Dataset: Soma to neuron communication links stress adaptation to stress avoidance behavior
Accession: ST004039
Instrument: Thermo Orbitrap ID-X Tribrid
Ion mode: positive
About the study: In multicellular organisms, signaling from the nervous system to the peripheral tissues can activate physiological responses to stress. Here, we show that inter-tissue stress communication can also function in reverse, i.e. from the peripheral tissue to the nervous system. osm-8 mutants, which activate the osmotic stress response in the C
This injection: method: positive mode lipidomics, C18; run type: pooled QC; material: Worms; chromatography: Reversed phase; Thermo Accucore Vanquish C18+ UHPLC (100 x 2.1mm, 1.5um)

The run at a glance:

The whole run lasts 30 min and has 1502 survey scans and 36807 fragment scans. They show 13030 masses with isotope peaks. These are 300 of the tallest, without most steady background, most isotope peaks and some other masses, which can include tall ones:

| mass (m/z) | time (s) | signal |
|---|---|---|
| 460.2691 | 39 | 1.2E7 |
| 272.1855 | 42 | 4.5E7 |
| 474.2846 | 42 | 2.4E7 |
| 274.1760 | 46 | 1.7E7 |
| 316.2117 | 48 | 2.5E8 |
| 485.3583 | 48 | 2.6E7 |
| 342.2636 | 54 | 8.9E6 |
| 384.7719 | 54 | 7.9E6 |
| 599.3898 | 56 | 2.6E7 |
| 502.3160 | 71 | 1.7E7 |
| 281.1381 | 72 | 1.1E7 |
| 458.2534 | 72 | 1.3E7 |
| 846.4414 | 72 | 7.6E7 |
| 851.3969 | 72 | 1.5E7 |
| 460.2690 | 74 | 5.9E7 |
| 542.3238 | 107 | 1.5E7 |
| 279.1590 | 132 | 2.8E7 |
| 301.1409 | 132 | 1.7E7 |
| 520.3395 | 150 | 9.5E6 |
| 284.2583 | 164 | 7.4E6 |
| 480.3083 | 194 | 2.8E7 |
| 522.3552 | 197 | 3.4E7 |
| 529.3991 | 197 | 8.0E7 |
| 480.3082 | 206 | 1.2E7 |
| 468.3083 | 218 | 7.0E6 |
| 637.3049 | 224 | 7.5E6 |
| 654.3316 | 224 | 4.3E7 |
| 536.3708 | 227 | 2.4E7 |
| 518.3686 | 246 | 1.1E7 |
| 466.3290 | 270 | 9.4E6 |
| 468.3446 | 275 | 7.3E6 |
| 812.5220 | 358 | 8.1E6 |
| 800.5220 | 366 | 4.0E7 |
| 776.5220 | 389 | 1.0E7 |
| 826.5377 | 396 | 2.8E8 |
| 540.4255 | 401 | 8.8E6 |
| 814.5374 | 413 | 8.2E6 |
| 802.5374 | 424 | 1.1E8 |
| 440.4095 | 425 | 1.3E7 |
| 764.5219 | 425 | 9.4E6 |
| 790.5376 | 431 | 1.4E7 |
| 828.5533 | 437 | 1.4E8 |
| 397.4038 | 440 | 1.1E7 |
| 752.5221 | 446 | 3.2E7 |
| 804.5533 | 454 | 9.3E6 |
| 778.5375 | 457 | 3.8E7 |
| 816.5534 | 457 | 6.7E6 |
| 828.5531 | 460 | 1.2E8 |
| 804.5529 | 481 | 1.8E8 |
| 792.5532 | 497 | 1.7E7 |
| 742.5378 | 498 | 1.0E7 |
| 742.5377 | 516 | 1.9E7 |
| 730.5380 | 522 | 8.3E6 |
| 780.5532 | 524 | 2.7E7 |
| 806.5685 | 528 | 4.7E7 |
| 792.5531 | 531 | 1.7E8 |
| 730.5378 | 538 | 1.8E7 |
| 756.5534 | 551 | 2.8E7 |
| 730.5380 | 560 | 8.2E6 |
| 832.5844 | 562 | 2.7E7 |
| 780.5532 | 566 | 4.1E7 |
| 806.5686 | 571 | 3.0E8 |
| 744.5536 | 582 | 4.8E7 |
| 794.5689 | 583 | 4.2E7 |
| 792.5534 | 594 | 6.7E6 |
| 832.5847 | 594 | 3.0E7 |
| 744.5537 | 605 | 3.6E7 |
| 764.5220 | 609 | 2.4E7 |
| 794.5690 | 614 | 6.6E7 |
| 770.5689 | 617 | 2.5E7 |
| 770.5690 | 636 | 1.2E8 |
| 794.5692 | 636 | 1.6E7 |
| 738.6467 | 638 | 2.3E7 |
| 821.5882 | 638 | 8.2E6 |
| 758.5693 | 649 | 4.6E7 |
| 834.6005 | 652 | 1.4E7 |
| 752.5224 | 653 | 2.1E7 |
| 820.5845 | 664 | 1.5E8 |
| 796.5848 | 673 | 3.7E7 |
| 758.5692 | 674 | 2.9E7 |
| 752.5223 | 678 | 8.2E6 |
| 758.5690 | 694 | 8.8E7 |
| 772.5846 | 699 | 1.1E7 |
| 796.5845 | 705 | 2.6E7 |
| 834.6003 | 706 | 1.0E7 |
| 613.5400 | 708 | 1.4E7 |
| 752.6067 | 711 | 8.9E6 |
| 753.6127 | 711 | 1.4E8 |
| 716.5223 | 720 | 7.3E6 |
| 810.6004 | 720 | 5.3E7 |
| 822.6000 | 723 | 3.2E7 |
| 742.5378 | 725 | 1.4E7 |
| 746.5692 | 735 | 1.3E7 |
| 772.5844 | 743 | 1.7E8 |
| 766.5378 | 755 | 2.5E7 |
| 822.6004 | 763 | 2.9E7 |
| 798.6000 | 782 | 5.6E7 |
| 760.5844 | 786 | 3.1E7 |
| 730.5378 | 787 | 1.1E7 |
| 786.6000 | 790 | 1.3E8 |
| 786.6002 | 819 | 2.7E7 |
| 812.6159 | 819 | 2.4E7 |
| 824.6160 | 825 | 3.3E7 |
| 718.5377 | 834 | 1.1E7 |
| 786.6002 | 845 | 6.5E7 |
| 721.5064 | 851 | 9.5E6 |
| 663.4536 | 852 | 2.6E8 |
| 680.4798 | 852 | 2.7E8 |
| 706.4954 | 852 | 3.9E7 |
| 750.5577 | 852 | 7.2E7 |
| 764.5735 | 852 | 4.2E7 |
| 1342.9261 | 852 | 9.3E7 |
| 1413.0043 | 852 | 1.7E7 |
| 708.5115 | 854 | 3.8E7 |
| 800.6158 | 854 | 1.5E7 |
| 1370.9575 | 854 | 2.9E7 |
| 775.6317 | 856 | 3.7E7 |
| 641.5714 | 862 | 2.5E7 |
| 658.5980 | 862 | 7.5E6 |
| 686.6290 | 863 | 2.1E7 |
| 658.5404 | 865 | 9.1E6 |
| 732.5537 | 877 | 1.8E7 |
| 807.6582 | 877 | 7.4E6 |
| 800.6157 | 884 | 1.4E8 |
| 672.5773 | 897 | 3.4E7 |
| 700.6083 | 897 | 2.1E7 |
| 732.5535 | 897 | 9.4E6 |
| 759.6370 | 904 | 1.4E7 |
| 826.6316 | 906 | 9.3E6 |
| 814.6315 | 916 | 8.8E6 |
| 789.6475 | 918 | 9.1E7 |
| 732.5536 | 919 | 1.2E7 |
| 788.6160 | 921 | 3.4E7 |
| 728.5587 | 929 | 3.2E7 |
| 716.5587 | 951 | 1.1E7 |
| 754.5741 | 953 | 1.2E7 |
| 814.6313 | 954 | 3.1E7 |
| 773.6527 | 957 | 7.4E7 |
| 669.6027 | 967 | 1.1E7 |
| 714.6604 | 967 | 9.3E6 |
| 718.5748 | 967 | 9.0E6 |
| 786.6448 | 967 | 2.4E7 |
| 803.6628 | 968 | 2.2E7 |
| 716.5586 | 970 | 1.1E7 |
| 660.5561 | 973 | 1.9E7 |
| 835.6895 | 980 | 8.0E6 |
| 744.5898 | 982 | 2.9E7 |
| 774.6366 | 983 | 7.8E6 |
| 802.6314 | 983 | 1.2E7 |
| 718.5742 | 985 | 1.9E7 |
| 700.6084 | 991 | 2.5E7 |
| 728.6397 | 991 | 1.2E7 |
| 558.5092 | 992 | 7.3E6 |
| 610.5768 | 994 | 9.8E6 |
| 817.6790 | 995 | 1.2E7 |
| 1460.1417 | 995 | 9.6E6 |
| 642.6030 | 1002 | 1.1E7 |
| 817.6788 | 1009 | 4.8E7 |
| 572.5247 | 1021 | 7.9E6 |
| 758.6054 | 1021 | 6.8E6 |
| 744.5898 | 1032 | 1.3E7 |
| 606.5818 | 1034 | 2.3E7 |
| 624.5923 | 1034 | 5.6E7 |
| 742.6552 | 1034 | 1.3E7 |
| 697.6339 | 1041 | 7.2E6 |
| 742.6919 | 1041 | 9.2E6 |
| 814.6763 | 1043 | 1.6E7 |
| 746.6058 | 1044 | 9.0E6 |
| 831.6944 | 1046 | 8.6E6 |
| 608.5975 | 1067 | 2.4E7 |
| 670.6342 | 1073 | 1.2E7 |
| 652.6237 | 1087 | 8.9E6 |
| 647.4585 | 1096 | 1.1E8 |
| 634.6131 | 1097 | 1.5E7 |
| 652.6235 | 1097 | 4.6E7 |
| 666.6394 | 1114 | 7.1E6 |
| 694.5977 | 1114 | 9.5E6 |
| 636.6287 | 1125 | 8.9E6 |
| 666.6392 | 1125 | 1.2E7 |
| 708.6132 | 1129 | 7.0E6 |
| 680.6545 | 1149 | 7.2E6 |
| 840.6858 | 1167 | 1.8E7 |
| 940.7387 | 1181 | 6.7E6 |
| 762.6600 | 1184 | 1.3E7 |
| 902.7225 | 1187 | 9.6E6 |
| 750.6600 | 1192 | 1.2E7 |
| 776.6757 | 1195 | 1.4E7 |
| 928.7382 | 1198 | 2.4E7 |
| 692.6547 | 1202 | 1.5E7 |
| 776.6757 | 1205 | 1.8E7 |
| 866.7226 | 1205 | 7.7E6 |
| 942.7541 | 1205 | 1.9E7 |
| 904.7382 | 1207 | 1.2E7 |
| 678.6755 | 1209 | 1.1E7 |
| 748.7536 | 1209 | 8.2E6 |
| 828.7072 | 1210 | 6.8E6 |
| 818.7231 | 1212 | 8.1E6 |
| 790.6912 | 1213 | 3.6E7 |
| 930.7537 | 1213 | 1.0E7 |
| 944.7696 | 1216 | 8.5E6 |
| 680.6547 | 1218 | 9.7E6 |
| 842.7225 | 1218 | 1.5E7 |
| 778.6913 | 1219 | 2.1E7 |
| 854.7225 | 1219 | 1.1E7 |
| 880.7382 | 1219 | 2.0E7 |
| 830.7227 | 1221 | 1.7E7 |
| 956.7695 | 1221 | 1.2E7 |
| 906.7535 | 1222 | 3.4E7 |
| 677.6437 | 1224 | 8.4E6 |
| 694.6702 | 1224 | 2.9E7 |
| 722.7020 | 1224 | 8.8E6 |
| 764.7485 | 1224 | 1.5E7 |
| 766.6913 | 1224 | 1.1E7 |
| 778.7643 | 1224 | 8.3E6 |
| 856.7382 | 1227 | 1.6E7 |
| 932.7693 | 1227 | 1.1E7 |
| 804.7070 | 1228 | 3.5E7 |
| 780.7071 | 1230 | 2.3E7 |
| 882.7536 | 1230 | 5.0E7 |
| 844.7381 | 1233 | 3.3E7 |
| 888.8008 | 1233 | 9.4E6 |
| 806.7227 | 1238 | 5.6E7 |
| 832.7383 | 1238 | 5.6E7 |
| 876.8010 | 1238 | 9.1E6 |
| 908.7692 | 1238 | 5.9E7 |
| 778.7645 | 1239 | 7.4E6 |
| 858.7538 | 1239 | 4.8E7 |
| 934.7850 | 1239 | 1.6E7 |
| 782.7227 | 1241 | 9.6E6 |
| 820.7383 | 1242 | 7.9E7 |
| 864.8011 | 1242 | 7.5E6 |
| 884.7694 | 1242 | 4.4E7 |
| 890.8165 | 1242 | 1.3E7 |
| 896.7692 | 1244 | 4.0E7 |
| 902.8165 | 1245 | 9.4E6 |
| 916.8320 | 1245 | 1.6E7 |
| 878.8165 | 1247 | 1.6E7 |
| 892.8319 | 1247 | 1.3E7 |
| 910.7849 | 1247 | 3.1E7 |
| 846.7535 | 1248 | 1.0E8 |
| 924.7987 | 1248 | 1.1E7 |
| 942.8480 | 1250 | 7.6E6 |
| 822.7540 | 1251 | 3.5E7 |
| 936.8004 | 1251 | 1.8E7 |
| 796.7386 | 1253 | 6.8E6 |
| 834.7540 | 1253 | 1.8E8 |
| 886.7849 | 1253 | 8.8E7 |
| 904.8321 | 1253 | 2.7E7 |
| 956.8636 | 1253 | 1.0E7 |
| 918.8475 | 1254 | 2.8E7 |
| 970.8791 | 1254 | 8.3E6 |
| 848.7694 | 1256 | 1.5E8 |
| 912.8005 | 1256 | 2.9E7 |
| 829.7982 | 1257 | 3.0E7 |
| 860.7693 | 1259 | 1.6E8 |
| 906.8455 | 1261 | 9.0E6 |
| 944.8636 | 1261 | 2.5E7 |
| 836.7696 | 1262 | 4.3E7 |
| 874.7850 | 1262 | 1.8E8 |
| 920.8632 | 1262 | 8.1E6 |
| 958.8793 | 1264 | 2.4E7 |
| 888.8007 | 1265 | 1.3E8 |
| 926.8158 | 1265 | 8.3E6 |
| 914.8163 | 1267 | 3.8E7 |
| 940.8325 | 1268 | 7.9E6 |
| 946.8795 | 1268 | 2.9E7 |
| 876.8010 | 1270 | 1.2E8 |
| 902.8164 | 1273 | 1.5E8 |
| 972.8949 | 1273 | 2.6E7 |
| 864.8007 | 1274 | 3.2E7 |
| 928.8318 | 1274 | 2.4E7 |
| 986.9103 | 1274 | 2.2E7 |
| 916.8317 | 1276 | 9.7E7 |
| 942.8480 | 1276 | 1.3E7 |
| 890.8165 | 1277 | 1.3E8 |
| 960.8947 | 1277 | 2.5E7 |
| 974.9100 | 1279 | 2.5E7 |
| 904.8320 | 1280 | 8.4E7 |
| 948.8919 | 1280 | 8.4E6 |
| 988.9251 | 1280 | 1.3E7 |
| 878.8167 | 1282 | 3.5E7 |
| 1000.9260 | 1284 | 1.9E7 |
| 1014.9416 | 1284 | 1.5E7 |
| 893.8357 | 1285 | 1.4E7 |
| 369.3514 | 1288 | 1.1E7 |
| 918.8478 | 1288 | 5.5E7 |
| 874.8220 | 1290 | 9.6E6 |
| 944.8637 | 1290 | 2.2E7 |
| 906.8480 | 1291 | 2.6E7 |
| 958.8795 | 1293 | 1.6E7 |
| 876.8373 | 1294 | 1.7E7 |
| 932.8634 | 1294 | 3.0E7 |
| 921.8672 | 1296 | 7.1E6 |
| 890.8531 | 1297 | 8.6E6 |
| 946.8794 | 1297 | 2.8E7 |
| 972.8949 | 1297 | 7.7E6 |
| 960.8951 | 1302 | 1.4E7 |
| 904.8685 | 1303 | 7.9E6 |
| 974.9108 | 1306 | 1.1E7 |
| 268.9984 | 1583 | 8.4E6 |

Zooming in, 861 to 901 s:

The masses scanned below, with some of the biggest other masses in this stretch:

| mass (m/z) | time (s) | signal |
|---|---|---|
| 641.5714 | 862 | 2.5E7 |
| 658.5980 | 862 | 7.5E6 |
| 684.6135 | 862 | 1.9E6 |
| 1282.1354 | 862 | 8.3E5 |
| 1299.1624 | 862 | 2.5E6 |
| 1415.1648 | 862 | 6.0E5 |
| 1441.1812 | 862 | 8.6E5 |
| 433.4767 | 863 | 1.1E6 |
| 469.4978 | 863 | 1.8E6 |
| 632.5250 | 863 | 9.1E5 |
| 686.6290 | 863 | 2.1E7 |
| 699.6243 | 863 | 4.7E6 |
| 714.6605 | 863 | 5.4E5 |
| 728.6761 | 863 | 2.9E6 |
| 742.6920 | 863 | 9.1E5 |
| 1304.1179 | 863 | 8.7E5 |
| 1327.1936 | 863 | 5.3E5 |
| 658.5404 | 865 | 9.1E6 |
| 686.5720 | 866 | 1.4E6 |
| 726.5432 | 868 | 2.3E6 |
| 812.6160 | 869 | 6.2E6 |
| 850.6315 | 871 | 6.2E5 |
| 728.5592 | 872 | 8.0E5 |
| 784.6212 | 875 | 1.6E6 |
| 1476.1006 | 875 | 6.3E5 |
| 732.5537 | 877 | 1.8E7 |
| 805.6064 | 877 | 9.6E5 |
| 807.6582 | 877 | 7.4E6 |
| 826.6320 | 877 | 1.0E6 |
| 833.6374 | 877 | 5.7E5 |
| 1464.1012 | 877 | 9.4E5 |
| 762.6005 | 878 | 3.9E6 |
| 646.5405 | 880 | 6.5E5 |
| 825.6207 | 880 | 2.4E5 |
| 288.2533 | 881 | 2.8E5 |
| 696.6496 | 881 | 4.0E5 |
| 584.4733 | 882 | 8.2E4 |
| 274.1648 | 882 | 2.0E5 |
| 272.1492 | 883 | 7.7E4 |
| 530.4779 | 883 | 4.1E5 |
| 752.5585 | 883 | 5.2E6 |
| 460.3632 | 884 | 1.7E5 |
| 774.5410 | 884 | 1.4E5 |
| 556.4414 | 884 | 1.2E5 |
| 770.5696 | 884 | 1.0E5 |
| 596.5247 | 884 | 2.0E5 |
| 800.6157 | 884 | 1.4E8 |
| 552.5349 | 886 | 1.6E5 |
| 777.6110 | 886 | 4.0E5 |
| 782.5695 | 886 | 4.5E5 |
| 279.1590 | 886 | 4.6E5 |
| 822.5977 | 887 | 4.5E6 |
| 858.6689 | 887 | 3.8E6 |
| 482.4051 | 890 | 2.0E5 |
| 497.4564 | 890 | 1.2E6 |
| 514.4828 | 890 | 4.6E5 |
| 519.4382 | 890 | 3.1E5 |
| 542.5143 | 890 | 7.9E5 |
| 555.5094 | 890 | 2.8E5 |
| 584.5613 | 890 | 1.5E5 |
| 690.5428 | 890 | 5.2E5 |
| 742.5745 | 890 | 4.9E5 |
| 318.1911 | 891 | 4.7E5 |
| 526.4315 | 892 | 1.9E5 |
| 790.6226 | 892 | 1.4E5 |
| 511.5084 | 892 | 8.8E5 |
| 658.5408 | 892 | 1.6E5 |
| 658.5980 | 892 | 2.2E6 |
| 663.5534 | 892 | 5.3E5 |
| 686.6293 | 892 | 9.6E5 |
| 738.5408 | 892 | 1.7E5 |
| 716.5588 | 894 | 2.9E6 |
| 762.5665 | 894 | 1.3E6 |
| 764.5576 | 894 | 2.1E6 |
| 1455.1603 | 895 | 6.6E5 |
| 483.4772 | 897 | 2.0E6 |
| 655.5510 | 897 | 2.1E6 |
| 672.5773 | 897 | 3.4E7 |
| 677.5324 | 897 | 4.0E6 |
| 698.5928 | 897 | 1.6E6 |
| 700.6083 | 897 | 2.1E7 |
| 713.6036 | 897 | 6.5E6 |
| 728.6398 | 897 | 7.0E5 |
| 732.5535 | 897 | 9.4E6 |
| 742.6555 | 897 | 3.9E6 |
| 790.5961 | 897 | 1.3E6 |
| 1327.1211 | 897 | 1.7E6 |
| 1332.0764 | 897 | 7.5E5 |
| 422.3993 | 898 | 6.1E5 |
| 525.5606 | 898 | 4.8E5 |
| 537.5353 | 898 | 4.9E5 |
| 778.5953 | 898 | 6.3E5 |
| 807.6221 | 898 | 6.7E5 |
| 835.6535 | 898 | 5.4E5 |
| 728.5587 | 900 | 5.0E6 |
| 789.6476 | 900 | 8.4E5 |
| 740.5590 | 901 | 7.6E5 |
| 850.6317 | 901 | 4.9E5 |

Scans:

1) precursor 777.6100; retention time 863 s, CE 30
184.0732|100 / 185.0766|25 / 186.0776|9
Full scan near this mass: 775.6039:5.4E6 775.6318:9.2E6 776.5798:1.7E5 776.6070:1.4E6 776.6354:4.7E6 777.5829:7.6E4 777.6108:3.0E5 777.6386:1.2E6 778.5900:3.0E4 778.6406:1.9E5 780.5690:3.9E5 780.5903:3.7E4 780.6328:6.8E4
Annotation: Tentative composition C42H86N2O8P+. Another ion of the same compound would help confirm this. The spectrum may be mixed.
Fragment ions:
184.0732 = C5H15NO4P+

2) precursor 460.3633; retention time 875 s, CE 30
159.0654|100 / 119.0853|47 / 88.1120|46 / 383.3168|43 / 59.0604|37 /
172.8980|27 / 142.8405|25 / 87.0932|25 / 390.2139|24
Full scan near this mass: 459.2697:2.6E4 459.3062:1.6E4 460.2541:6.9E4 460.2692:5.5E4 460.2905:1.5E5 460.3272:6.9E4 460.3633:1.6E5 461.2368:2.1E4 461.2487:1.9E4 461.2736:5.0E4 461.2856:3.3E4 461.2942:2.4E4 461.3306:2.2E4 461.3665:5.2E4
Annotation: Ion formula C25H50NO6+; adduct and structure open. This scan alone may not settle the call. The spectrum may be mixed.
Fragment ions:
119.0853 = C9H11+
159.0654 = C7H11O4+

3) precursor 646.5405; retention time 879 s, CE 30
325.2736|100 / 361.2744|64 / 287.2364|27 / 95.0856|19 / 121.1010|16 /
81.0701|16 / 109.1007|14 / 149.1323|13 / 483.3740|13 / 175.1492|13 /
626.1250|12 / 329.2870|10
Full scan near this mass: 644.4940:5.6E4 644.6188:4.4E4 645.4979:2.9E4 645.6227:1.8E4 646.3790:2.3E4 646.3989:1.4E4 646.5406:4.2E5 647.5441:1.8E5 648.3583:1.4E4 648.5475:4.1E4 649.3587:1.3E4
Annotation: Likely formula C40H68O5 ([M+NH4]+, ion C40H72NO5+).
Fragment ions:
81.0701 = C6H9+
95.0856 = C7H11+
109.1007 = C8H13+
121.1010 = C9H13+
149.1323 = C11H17+
287.2364 = C20H31O+
325.2736 = C20H37O3+

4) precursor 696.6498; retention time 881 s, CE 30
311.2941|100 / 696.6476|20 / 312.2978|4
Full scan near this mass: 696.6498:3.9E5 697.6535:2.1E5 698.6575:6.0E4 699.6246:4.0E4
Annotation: Ion formula C43H86NO5+; adduct and structure open.
Chance of each structure:
2-hydroxyethyl-methyl-bis(2-octadecanoyloxyethyl)azanium, CCCCCCCCCCCCCCCCCC(=O)OCC[N+](C)(CCO)CCOC(=O)CCCCCCCCCCCCCCCCC as [M]+ 0.26
CCCCCCCCCCCCCCCCCC(=O)OCCN(CCCO)CCOC(=O)CCCCCCCCCCCCCCCCC as [M+H]+ 0.03
something else 0.71
Fragment ions:
311.2941 = C20H39O2+
696.6476 = C43H86NO5+ precursor

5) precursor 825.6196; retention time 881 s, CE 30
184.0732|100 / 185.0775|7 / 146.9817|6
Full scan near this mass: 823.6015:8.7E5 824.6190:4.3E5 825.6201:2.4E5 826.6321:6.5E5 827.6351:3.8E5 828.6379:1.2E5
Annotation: Tentative composition C47H87NO8P+.

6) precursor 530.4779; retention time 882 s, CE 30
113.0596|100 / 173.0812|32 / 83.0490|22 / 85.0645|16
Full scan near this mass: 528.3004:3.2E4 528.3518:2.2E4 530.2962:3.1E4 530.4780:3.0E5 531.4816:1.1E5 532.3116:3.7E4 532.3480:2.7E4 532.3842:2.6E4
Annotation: Likely formula C31H60O5 ([M+NH4]+, ion C31H64NO5+).
Fragment ions:
83.0490 = C5H7O+
85.0645 = C5H9O+
113.0596 = C6H9O2+
173.0812 = C8H13O4+

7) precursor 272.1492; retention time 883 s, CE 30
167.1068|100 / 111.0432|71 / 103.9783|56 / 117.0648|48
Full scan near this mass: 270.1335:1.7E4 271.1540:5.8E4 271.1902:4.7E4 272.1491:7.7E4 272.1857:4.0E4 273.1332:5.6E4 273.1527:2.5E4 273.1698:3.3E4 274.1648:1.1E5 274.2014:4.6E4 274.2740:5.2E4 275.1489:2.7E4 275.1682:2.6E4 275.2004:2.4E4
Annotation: Ion formula C13H22NO5+; adduct and structure open. Another ion of the same compound would help confirm this.
Fragment ions:
111.0432 = C6H7O2+
167.1068 = C10H15O2+

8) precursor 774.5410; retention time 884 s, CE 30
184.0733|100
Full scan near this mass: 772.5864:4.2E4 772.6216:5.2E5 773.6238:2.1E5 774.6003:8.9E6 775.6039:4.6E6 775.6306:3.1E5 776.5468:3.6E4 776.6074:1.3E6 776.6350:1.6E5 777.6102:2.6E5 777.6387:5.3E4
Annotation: Ion formula C43H78NNaO7P+; adduct and structure open. Likely class: Glycerophospholipids. Another ion of the same compound would help confirm this.

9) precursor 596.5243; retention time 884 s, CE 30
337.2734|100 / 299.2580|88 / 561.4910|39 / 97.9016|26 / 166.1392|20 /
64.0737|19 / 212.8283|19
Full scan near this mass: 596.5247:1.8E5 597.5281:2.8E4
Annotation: Tentative composition C36H70NO5+. This scan alone may not settle the call.
Fragment ions:
299.2580 = C18H35O3+
337.2734 = C21H37O3+

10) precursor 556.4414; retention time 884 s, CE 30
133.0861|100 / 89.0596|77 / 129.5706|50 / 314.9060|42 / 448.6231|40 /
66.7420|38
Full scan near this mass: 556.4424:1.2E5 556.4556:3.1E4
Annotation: Tentative composition C28H62NO9+.
Chance of each structure for C28H58O9 [M+NH4]+:
Octaethylene glycol monododecyl ether, CCCCCCCCCCCCOCCOCCOCCOCCOCCOCCOCCOCCO 0.48
something else 0.52
Fragment ions:
89.0596 = C4H9O2+
133.0861 = C6H13O3+

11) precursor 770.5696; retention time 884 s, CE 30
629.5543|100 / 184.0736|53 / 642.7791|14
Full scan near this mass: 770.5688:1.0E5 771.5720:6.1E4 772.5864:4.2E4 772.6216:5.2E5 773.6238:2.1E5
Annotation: Ion formula C43H81NO8P+; adduct and structure open. This scan alone may not settle the call.

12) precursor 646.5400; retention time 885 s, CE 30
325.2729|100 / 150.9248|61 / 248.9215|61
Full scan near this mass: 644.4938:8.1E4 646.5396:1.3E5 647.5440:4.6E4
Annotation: Tentative composition C40H72NO5+.

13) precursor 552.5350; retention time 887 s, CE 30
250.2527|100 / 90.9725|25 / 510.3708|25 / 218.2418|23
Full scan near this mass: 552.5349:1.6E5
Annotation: Ion formula C35H70NO3+; adduct and structure open.
Fragment ions:
250.2527 = C17H32N+

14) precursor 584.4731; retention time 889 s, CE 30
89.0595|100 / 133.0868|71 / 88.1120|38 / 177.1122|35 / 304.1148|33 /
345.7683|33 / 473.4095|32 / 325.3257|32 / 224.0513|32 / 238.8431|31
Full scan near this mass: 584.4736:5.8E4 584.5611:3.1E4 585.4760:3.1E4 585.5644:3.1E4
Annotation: Tentative composition C30H66NO9+.

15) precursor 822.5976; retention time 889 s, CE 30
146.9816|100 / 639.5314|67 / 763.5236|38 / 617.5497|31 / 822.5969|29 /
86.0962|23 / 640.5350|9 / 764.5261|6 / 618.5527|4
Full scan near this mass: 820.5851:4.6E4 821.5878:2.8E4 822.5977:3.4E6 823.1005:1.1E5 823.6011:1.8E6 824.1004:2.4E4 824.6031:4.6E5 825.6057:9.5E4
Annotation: Tentative composition C45H86NNaO8P+.
Fragment ions:
86.0962 = C5H12N+
146.9816 = C2H5NaO4P+
617.5497 = C40H73O4+
763.5236 = C42H77NaO8P+ loss of C3H9N
822.5969 = C45H86NNaO8P+ precursor

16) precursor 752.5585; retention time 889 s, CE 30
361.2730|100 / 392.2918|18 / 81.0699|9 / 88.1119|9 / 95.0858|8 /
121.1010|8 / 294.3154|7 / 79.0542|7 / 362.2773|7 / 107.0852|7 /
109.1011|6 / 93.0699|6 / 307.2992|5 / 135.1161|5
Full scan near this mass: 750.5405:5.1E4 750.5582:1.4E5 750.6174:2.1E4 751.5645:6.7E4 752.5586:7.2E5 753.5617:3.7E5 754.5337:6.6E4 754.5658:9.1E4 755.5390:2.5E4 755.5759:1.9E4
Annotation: Ion formula C43H79NO7P+; adduct and structure open.
Fragment ions:
79.0542 = C6H7+
81.0699 = C6H9+
88.1119 = C5H14N+
93.0699 = C7H9+
95.0858 = C7H11+
107.0852 = C8H11+
109.1011 = C8H13+
121.1010 = C9H13+
135.1161 = C10H15+
294.3154 = C20H40N+
307.2992 = C21H39O+
361.2730 = C23H37O3+
392.2918 = C20H43NO4P+

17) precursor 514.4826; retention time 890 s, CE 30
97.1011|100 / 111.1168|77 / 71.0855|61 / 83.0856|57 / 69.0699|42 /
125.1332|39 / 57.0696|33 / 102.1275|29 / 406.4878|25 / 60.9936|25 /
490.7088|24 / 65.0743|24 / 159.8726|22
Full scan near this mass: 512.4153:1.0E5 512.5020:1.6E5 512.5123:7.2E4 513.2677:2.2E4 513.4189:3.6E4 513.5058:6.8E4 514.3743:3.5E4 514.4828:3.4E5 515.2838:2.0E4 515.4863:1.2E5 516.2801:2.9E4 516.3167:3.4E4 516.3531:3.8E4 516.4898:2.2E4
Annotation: Ion formula C31H64NO4+; adduct and structure open.
Fragment ions:
57.0696 = C4H9+
69.0699 = C5H9+
71.0855 = C5H11+
83.0856 = C6H11+
97.1011 = C7H13+
102.1275 = C6H16N+
111.1168 = C8H15+
125.1332 = C9H17+

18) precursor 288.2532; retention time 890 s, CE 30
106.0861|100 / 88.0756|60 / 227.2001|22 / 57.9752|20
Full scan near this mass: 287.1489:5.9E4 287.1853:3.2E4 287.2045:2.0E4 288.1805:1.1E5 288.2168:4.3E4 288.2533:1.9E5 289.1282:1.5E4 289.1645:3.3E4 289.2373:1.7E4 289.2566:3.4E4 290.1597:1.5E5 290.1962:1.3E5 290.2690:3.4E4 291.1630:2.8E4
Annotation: [M+H]+ of C16H33NO3: Lauryl diethanolamide, CCCCCCCCCCCC(=O)N(CCO)CCO, or an isomer much like it.
Chance of each structure for C16H33NO3 [M+H]+:
Lauryl diethanolamide, CCCCCCCCCCCC(=O)N(CCO)CCO 0.16
something else 0.84
Fragment ions:
88.0756 = C4H10NO+
106.0861 = C4H12NO2+
227.2001 = C14H27O2+ loss of C2H7NO

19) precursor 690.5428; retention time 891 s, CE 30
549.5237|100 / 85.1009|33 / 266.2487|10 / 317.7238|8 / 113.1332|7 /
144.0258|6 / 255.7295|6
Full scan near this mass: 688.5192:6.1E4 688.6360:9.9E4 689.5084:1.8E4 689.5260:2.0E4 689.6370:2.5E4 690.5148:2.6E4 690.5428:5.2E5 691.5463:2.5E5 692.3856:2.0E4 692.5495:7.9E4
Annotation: Ion formula C38H77NO7P+; adduct and structure open. Likely class: Glycerophospholipids.
Fragment ions:
85.1009 = C6H13+
113.1332 = C8H17+
549.5237 = C36H69O3+

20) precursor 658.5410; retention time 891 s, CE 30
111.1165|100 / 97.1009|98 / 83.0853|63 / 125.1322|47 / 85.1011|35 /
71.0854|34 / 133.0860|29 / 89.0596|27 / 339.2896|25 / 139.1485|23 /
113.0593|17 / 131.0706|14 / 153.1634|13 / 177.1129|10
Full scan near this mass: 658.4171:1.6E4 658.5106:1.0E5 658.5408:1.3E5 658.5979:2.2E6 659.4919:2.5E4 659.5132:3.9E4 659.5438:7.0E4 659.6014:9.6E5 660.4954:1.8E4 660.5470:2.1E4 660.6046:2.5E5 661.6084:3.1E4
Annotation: Tentative composition C41H72NO5+. This scan alone may not settle the call. The spectrum may be mixed.
Fragment ions:
71.0854 = C5H11+
83.0853 = C6H11+
85.1011 = C6H13+
97.1009 = C7H13+
111.1165 = C8H15+
113.0593 = C6H9O2+
125.1322 = C9H17+
131.0706 = C6H11O3+
139.1485 = C10H19+
153.1634 = C11H21+
339.2896 = C21H39O3+

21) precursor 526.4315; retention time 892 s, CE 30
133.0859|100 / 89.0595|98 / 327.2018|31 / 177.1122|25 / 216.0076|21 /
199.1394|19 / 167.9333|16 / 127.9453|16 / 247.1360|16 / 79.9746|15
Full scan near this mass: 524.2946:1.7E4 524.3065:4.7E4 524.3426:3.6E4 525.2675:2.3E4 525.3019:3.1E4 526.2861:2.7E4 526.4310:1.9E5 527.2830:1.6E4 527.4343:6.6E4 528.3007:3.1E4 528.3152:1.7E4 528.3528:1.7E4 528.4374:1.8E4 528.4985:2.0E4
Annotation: Likely formula C27H56O8 ([M+NH4]+, ion C27H60NO8+). Likely class: Organooxygen compounds.
Chance of each structure for C27H56O8 [M+NH4]+:
CCCCCCCCCCCCCOCCOCCOCCOCCOCCOCCOCCO 0.19
CCCCCCCCCCCC(C)OCCOCCOCCOCCOCCOCCOCCO (in silico) 0.10
something else 0.71

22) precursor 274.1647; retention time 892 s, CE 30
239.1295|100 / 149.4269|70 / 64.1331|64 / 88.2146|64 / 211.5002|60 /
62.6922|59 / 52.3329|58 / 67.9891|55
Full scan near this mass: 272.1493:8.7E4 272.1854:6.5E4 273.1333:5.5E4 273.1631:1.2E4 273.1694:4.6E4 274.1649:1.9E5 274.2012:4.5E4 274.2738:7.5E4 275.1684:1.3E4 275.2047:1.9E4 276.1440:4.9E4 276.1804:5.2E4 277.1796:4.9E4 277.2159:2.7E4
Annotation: Tentative composition C13H24NO5+. This scan alone may not settle the call.

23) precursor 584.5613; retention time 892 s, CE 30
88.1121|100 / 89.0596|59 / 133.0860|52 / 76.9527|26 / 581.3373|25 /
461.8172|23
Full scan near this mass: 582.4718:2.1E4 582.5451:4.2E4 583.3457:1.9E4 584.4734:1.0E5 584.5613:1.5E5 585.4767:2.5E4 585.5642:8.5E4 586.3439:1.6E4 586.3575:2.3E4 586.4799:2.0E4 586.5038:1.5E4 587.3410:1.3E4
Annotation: Likely formula C36H73NO4 ([M+H]+, ion C36H74NO4+). This scan alone may not settle the call.
Fragment ions:
88.1121 = C5H14N+

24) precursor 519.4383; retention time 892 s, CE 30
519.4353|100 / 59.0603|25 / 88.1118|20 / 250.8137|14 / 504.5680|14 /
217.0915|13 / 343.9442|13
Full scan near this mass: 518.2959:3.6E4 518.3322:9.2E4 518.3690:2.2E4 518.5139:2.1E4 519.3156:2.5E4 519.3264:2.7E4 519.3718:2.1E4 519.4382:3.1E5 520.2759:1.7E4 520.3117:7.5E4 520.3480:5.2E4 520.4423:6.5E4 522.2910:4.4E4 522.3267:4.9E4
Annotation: Appears at about the same time as scan 17, and together they fit one molecule, C31H60O4, as [M+NH4]+ there and [M+Na]+ here. The ion is then C31H60NaO4+.

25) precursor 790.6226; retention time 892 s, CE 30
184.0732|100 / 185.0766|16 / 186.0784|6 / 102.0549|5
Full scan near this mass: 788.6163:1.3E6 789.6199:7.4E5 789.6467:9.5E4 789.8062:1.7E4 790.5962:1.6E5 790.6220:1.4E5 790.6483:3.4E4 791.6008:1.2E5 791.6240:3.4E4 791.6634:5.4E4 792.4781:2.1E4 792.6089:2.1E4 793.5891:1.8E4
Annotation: Probably PC 36:1, C44H86NO8P, as [M+H]+. The selected precursor is its M+2 isotope peak. The spectrum may be mixed.

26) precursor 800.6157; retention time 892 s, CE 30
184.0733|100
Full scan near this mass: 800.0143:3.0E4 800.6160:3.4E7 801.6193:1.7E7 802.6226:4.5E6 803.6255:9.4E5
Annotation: Likely formula C45H86NO8P ([M+H]+, ion C45H87NO8P+).
Fragment ions:
184.0733 = C5H15NO4P+

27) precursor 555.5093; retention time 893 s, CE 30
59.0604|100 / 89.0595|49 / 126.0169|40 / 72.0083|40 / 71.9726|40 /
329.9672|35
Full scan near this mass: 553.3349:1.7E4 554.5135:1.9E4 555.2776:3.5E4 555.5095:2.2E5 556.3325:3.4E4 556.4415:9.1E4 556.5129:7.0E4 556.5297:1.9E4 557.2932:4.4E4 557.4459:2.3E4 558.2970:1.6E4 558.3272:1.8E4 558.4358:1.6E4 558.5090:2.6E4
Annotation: Tentative composition C33H67N2O4+. Another ion of the same compound would help confirm this.
Fragment ions:
59.0604 = C2H7N2+
72.0083 = C2H2NO2+

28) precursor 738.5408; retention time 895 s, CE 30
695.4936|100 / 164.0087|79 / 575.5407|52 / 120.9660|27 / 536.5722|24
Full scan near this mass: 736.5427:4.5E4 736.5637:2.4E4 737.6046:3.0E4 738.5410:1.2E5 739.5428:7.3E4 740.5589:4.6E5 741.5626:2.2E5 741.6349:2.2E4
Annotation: Tentative composition C40H78NNaO7P+. This scan alone may not settle the call.

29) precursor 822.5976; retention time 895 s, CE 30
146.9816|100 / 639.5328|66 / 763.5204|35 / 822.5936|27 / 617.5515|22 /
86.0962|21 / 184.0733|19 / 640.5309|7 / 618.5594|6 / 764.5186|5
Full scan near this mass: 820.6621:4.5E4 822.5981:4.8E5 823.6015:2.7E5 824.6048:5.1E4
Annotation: Tentative composition C45H86NNaO8P+.
Fragment ions:
86.0962 = C5H12N+
146.9816 = C2H5NaO4P+
617.5515 = C43H71NO+•
618.5594 = C43H72NO+
764.5186 = C41H76NNaO8P+ loss of C4H10
822.5936 = C45H86NNaO8P+ precursor

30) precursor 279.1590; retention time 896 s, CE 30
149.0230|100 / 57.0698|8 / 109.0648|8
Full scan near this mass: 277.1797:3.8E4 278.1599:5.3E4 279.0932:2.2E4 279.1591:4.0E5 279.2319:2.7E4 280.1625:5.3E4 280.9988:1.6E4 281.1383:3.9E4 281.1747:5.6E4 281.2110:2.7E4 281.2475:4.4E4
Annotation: Ion formula C16H23O4+; adduct and structure open.
Chance of each structure for C16H22O4 [M+H]+:
Dibutyl phthalate, CCCCOC(=O)c1ccccc1C(=O)OCCCC 0.32
Diisobutyl phthalate, CC(C)COC(=O)c1ccccc1C(=O)OCC(C)C 0.08
Octyl hydrogen phthalate, CCCCCCCCOC(=O)c1ccccc1C(=O)O 0.07
something else 0.53
Fragment ions:
57.0698 = C4H9+
109.0648 = C7H9O+
149.0230 = C8H5O3+

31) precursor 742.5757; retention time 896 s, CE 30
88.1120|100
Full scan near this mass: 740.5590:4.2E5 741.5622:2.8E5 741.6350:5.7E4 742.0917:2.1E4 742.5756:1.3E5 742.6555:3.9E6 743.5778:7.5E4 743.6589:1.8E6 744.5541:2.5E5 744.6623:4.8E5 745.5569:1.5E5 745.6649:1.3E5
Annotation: Tentative composition C42H81NO7P+. The spectrum may be mixed.
Fragment ions:
88.1120 = C5H14N+

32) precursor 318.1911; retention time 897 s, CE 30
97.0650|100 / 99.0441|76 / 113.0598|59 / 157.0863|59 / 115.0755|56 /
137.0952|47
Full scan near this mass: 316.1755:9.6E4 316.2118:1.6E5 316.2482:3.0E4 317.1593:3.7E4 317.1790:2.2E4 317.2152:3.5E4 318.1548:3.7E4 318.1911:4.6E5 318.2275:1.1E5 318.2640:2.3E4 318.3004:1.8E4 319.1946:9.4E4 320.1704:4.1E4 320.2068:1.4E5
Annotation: Likely formula C15H24O6 ([M+NH4]+, ion C15H28NO6+).
Fragment ions:
97.0650 = C6H9O+
99.0441 = C5H7O2+
113.0598 = C6H9O2+
115.0755 = C6H11O2+
137.0952 = C9H13O+
157.0863 = C8H13O3+

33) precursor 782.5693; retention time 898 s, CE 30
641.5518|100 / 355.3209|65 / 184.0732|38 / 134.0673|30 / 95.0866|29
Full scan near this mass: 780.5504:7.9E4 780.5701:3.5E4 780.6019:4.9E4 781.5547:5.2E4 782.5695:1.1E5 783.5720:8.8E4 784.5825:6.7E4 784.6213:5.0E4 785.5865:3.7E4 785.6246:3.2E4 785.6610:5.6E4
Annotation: Ion formula C44H81NO8P+; adduct and structure open.

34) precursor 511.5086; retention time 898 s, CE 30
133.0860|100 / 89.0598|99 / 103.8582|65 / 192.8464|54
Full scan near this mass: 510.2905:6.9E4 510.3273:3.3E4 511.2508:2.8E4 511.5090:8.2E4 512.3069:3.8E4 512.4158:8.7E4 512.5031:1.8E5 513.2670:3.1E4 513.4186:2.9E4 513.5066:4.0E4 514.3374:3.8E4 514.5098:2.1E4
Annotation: Tentative composition C33H67O3+. This scan alone may not settle the call.

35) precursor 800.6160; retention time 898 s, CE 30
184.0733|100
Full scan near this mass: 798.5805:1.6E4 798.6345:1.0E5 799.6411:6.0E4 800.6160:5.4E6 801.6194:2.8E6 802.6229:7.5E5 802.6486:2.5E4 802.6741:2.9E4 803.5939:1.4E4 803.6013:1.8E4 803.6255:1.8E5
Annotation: Likely formula C45H86NO8P ([M+H]+, ion C45H87NO8P+).
Fragment ions:
184.0733 = C5H15NO4P+

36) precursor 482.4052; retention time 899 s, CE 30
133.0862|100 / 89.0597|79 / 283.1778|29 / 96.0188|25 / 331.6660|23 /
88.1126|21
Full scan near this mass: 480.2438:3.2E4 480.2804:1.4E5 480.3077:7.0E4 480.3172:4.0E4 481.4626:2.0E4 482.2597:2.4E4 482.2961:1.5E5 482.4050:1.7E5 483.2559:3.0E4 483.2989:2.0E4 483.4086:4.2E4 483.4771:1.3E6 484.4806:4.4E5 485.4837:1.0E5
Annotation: Ion formula C25H56NO7+; adduct and structure open.

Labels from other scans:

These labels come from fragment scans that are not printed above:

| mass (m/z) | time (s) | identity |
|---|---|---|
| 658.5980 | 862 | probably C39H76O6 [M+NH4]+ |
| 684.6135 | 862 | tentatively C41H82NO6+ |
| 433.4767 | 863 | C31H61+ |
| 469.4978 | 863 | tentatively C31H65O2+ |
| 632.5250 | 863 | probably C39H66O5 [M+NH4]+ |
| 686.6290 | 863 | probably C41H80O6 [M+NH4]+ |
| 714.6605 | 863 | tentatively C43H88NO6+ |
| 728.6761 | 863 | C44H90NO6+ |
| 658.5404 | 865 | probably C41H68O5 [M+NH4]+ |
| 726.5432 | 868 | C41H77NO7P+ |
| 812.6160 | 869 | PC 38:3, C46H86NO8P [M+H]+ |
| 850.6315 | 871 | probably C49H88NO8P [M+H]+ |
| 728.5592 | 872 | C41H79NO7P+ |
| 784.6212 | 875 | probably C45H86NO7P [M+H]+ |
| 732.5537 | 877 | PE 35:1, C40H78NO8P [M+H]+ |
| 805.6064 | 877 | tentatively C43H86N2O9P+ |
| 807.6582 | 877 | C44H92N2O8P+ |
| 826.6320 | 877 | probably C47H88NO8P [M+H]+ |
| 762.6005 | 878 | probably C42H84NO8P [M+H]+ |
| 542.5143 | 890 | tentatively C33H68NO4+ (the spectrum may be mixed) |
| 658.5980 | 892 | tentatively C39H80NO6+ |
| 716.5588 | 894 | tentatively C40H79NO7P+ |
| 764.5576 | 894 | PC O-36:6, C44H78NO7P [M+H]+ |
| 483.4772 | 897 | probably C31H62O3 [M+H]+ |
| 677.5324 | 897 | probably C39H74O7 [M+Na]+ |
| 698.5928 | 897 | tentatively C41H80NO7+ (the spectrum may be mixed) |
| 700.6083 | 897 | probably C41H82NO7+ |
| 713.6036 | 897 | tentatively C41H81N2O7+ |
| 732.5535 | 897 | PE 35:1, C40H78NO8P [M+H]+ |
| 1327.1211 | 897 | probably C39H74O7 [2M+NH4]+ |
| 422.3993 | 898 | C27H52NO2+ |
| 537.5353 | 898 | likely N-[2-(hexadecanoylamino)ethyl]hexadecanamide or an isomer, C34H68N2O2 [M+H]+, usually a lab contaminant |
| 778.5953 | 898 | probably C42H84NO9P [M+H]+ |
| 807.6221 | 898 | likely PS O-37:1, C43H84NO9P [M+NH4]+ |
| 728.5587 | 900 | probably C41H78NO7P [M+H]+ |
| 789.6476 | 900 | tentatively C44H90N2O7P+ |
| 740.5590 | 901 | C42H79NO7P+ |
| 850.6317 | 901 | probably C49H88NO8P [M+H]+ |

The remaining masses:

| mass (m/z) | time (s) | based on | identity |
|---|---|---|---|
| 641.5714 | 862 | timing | probably [M+H]+ of the molecule that gives 658.5980 (C39H76O6) |
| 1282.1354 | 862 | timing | probably [2M+H]+ of the molecule that gives 658.5980 (C39H76O6) |
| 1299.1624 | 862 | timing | probably [2M+NH4]+ of the molecule that gives 658.5980 (C39H76O6) |
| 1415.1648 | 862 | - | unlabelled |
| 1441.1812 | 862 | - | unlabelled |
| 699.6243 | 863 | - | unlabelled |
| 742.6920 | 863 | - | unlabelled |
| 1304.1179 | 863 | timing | probably [2M+Na]+ of the molecule that gives 658.5980 (C39H76O6) |
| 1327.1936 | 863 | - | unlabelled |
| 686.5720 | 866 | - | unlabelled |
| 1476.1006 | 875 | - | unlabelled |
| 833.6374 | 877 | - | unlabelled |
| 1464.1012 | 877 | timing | probably [2M+H]+ of the molecule that gives 732.5537 (PE 35:1) |
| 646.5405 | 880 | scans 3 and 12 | probably C40H68O5 [M+NH4]+ |
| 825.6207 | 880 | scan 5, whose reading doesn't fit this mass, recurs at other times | unlabelled (perhaps background, or a peak's tail) |
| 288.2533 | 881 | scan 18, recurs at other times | Lauryl diethanolamide or an isomer, C16H33NO3 [M+H]+, usually a lab contaminant (perhaps background, or a peak's tail) |
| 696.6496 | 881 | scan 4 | C43H86NO5+ |
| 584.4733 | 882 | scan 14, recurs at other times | tentatively C30H66NO9+ (perhaps background, or a peak's tail) |
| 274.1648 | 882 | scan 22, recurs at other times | tentatively C13H24NO5+ (perhaps background, or a peak's tail) |
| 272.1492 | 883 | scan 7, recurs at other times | probably C13H22NO5+ (perhaps background, or a peak's tail) |
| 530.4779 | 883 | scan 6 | probably C31H60O5 [M+NH4]+ |
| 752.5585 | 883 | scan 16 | C43H79NO7P+ |
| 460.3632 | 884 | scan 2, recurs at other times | probably C25H50NO6+ (the spectrum may be mixed) (perhaps background, or a peak's tail) |
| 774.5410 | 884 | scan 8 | probably C43H78NNaO7P+ |
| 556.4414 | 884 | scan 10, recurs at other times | tentatively C28H62NO9+ (perhaps background, or a peak's tail) |
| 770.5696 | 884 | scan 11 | probably C43H81NO8P+ |
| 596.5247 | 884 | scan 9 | tentatively C36H70NO5+ |
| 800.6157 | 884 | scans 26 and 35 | probably C45H86NO8P [M+H]+ |
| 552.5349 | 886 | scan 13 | C35H70NO3+ |
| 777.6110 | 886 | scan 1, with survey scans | probably an isotope peak of 774.6003, and not the ion that its scan alone suggests |
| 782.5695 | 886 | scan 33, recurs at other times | probably C44H81NO8P+ (perhaps background, or a peak's tail) |
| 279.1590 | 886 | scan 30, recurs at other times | C16H23O4+ (perhaps background, or a peak's tail) |
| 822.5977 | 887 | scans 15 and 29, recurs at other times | tentatively C45H86NNaO8P+ (perhaps background, or a peak's tail) |
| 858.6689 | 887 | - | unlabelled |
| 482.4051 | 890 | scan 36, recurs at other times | C25H56NO7+ (perhaps background, or a peak's tail) |
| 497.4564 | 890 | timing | probably [M+H]+ of the molecule that gives 514.4828 (C31H60O4) |
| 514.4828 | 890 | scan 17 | C31H64NO4+, which with 497.4564 and 519.4382 fits [M+NH4]+ of C31H60O4 |
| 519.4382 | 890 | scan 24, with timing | probably [M+Na]+ of the molecule that gives 514.4828 (C31H60O4) |
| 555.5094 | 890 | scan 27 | tentatively C33H67N2O4+ |
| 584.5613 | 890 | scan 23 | probably C36H73NO4 [M+H]+ |
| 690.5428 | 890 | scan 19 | C38H77NO7P+ |
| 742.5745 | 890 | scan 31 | tentatively C42H81NO7P+ (the spectrum may be mixed) |
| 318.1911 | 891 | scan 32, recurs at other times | probably C15H24O6 [M+NH4]+ (perhaps background, or a peak's tail) |
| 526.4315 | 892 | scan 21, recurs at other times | probably C27H56O8 [M+NH4]+ (perhaps background, or a peak's tail) |
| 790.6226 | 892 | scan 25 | perhaps an isotope peak of C44H87NO8P+ |
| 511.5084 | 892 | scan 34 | tentatively C33H67O3+ |
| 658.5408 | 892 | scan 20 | tentatively C41H72NO5+ (the spectrum may be mixed) |
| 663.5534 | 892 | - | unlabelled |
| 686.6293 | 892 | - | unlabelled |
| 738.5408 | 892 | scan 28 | tentatively C40H78NNaO7P+ |
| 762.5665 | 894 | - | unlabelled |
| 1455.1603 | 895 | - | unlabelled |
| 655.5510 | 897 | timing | probably [M+H]+ of the molecule that gives 677.5324 (C39H74O7) |
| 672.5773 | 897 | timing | probably [M+NH4]+ of the molecule that gives 677.5324 (C39H74O7) |
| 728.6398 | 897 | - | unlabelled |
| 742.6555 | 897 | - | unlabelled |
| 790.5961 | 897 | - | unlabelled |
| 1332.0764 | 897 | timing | probably [2M+Na]+ of the molecule that gives 677.5324 (C39H74O7) |
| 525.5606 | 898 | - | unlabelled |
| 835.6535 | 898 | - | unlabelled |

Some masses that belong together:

- At 862 s, 5 masses probably come from one molecule, C39H76O6: 658.5980 [M+NH4]+, 641.5714 [M+H]+, 1282.1354 [2M+H]+, 1304.1179 [2M+Na]+ and 1299.1624 [2M+NH4]+.
- At 877 s, 2 masses probably come from one molecule, PE 35:1 (C40H78NO8P): 732.5537 [M+H]+ and 1464.1012 [2M+H]+.
- At 890 s, 3 masses probably come from one molecule, C31H60O4: 514.4828 [M+NH4]+, 497.4564 [M+H]+ and 519.4382 [M+Na]+.
- At 897 s, 4 masses probably come from one molecule, C39H74O7: 677.5324 [M+Na]+, 655.5510 [M+H]+, 672.5773 [M+NH4]+ and 1332.0764 [2M+Na]+.